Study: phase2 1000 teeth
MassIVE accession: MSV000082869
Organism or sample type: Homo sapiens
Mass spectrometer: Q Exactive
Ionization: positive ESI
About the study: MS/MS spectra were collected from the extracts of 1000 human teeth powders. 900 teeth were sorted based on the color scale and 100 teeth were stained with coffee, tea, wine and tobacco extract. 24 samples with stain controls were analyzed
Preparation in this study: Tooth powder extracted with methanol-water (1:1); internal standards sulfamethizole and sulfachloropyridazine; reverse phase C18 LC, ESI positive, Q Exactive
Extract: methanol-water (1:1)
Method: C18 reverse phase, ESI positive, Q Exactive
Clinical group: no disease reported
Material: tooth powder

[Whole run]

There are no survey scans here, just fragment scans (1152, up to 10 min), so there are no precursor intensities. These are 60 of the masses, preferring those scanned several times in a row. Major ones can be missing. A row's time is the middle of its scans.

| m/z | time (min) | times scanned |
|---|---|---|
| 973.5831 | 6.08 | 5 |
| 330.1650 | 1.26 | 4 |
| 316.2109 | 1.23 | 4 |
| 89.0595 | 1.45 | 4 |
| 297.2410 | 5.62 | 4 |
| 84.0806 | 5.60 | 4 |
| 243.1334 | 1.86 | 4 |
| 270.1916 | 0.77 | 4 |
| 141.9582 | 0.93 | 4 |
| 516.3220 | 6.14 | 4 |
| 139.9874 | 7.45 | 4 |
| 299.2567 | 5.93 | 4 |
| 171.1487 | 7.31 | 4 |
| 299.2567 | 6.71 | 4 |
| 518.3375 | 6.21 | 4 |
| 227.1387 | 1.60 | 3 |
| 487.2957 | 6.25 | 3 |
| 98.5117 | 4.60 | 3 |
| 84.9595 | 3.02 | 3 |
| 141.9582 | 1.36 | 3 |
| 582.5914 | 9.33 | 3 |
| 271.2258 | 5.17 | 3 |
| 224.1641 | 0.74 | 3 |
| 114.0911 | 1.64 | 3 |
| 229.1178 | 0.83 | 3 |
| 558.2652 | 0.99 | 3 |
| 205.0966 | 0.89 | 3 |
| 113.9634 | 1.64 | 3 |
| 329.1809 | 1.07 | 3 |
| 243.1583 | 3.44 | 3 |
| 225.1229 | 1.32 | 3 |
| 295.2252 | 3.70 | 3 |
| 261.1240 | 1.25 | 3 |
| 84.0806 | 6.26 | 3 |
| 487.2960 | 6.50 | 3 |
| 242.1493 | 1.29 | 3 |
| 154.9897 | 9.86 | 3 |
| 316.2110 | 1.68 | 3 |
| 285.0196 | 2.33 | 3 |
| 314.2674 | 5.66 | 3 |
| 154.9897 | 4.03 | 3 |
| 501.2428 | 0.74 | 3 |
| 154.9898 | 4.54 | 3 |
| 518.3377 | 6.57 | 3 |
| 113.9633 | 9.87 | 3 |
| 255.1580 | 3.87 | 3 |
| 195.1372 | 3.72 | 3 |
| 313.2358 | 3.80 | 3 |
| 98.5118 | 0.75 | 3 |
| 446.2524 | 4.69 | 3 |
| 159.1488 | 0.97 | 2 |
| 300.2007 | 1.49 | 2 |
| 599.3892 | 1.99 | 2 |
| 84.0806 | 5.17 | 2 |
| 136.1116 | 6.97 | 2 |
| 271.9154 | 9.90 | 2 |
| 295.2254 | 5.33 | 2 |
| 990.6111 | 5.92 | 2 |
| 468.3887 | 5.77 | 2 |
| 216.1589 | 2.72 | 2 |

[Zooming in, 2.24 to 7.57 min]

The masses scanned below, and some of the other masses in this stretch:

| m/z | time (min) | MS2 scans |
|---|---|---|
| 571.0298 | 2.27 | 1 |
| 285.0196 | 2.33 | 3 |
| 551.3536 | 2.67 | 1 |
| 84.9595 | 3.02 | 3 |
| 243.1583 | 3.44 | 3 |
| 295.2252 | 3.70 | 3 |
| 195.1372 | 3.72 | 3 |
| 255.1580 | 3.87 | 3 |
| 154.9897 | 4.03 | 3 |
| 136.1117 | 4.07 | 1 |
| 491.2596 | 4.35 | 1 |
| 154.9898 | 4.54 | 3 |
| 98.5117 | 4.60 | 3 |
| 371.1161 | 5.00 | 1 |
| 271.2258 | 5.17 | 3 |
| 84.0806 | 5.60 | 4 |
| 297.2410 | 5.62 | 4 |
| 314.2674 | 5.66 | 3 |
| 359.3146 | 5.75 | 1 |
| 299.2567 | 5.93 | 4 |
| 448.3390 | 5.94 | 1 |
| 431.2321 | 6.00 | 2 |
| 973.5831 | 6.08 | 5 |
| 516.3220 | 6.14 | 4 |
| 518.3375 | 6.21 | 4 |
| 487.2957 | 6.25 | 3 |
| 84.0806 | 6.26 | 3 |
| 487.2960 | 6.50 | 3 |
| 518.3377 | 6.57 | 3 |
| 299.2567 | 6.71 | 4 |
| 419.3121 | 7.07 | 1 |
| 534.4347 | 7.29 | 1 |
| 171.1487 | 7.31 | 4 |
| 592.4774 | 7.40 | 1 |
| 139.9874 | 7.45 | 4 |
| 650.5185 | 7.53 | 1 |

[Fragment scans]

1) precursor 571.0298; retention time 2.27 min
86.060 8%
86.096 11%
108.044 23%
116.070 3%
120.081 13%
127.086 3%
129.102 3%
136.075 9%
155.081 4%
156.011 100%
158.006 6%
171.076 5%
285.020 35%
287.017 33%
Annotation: Ion formula probably C20H19Cl2N8O4S2+. The selected precursor is its M+2 isotope peak. (p = 0.56)

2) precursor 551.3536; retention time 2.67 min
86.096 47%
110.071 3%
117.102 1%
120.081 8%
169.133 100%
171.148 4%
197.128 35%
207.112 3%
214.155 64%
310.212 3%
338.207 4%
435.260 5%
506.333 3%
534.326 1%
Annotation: Ion formula probably C27H47N6O6+. (p = 0.82).
Peak formulas, by exact mass:
  86.096 = C5H12N+
  120.081 = C8H10N+
  169.133 = C9H17N2O+
  197.128 = C10H17N2O2+
  214.155 = C10H20N3O2+
  435.260 = C22H35N4O5+

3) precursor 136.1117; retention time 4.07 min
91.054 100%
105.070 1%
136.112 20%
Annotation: Composition C9H14N+; not identified further. (p = 0.98). Class: Benzene and substituted derivatives. This scan alone may not settle the call.
Peak formulas, by exact mass:
  91.054 = C7H7+ loss of C2H7N
  136.112 = precursor

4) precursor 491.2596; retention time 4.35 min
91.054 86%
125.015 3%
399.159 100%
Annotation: Ion formula probably C25H40NaO8+. This ion alone may not settle the call.

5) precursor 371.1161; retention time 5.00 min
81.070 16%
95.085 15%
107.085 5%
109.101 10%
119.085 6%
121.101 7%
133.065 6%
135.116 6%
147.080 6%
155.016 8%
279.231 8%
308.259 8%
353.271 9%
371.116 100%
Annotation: Low-mass fragments fit 135.116 C10H15+, 121.101 C9H13+, 119.085 C9H11+, 109.101 C8H13+, 107.085 C8H11+, 95.085 C7H11+, 81.070 C6H9+. Candidate ion formulas, none certain: C18H19N4O3S+ 0.33; C13H23O12+ 0.21.

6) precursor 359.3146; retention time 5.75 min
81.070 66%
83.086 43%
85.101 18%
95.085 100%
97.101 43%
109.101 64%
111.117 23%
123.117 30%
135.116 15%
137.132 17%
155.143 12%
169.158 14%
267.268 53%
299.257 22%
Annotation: Likely the lipid MG 18:0 (C21H42O4, [M+H]+). (p = 0.71).
Peak formulas, by exact mass:
  81.070 = C6H9+
  83.086 = C6H11+
  85.101 = C6H13+
  95.085 = C7H11+
  97.101 = C7H13+
  109.101 = C8H13+
  111.117 = C8H15+
  123.117 = C9H15+
  135.116 = C10H15+
  137.132 = C10H17+
  155.143 = C10H19O+
  169.158 = C11H21O+
  267.268 = C18H35O+ loss of C3H8O3
  299.257 = C18H35O3+ loss of C3H8O

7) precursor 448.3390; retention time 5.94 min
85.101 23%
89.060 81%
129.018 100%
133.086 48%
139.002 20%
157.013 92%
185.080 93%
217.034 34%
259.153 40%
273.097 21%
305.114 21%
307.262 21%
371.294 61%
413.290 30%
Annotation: Low-mass fragments fit 133.086 C6H13O3+, 89.060 C4H9O2+, 85.101 C6H13+. Commonly read as 133.086 (polyethylene glycol unit), 89.060 (polyethylene glycol unit), though other structures fit.

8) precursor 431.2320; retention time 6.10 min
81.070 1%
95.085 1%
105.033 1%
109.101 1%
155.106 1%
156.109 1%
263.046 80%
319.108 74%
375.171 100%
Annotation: Mass differences fit C4H8 to 375.171. Candidate ion formulas, none certain: C25H36O4P+ 0.20.

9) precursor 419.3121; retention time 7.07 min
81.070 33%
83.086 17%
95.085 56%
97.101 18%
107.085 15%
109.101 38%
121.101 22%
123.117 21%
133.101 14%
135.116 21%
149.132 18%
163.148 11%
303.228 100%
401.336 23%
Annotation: C24H44NaO4+; most likely C24H44O4 as [M+Na]+. No structure assigned. (p = 0.77). Class: Fatty Acyls.
Possible structures for C24H44O4 [M+Na]+ (probability):
  8-hexanoyloxyoctadec-9-enoic acid, CCCCCCCCC=CC(CCCCCCC(=O)O)OC(=O)CCCCC, p=0.20
  12-hexanoyloxyoctadec-9-enoic acid, CCCCCCC(CC=CCCCCCCCC(=O)O)OC(=O)CCCCC, p=0.10
  other, p=0.70
Peak formulas, by exact mass:
  81.070 = C6H9+
  83.086 = C6H11+
  95.085 = C7H11+
  97.101 = C7H13+
  107.085 = C8H11+
  109.101 = C8H13+
  121.101 = C9H13+
  123.117 = C9H15+
  133.101 = C10H13+
  135.116 = C10H15+
  149.132 = C11H17+
  163.148 = C12H19+
  303.228 = C18H32NaO2+

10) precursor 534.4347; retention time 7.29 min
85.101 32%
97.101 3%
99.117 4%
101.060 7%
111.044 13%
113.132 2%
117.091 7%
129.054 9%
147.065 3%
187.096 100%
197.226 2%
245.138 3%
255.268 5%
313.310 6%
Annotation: Ion formula probably C29H60NO7+. This ion alone may not settle the call. (p = 0.66).
Peak formulas, by exact mass:
  85.101 = C6H13+
  101.060 = C5H9O2+
  111.044 = C6H7O2+
  117.091 = C6H13O2+
  129.054 = C6H9O3+
  187.096 = C9H15O4+
  255.268 = C17H35O+
  313.310 = C20H41O2+

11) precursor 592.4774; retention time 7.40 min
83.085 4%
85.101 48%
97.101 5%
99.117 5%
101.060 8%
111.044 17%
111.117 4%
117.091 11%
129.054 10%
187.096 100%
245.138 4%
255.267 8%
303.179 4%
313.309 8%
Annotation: Candidate ion formulas, none certain: C32H66NO8+ 0.77. Top candidate: [M+NH4]+ of C32H62O8. Under C32H66NO8+: fragments: 313.309 C20H41O2+, 255.267 C17H35O+, 187.096 C9H15O4+, 129.054 C6H9O3+, 117.091 C6H13O2+, 111.117 C8H15+, 111.044 C6H7O2+, 101.060 C5H9O2+, 99.117 C7H15+, 97.101 C7H13+, 85.101 C6H13+, 83.085 C6H11+.

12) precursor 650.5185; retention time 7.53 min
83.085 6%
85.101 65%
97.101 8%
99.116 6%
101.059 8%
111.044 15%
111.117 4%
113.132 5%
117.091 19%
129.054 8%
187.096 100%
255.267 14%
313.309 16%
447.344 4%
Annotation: Candidate ion formulas, none certain: C35H72NO9+ 0.66. Top candidate: [M+NH4]+ of C35H68O9. Under C35H72NO9+: peaks explained: 313.309 C20H41O2+, 255.267 C17H35O+, 187.096 C9H15O4+, 129.054 C6H9O3+, 117.091 C6H13O2+, 113.132 C8H17+, 111.117 C8H15+, 111.044 C6H7O2+, 101.059 C5H9O2+, 99.116 C7H15+, 97.101 C7H13+, 85.101 C6H13+, 83.085 C6H11+.

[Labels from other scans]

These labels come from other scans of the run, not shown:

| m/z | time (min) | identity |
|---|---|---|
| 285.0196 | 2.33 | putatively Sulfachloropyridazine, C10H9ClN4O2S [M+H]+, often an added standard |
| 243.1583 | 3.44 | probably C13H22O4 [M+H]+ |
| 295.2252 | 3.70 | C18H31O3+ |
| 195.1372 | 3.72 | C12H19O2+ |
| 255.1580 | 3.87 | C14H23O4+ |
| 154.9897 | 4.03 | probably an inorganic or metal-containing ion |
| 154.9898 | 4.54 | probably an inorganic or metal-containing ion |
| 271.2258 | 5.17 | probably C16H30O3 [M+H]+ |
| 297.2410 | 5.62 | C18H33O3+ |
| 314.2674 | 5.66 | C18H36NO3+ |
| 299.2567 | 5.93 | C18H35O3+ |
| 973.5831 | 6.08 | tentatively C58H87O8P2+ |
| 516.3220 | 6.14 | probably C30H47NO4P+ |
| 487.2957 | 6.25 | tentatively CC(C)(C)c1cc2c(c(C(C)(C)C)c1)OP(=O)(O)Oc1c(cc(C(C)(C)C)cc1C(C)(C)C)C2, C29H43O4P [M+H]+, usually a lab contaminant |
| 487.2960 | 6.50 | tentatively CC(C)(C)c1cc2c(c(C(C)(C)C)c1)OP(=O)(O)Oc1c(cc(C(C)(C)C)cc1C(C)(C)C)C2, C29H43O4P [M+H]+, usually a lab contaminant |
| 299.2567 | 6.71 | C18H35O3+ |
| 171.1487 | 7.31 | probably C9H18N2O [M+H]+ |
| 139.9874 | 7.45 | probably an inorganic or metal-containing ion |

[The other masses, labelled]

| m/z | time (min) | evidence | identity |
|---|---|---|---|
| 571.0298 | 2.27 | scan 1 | perhaps an isotope peak of C20H19Cl2N8O4S2+ |
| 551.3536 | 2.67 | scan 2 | tentatively C27H47N6O6+ |
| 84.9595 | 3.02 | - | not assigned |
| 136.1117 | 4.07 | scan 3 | probably C9H14N+ |
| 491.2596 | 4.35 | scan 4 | tentatively C25H40NaO8+ |
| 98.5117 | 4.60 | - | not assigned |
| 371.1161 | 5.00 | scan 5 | not assigned |
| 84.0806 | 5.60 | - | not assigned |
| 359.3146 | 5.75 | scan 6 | likely MG 18:0, C21H42O4 [M+H]+ |
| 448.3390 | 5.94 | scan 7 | not assigned |
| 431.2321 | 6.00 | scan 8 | not assigned |
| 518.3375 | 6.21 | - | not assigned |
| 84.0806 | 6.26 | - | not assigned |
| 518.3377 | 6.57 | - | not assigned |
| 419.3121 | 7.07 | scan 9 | probably C24H44O4 [M+Na]+ |
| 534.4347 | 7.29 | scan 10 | tentatively C29H60NO7+ |
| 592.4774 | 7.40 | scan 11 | not assigned |
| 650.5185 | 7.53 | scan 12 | not assigned |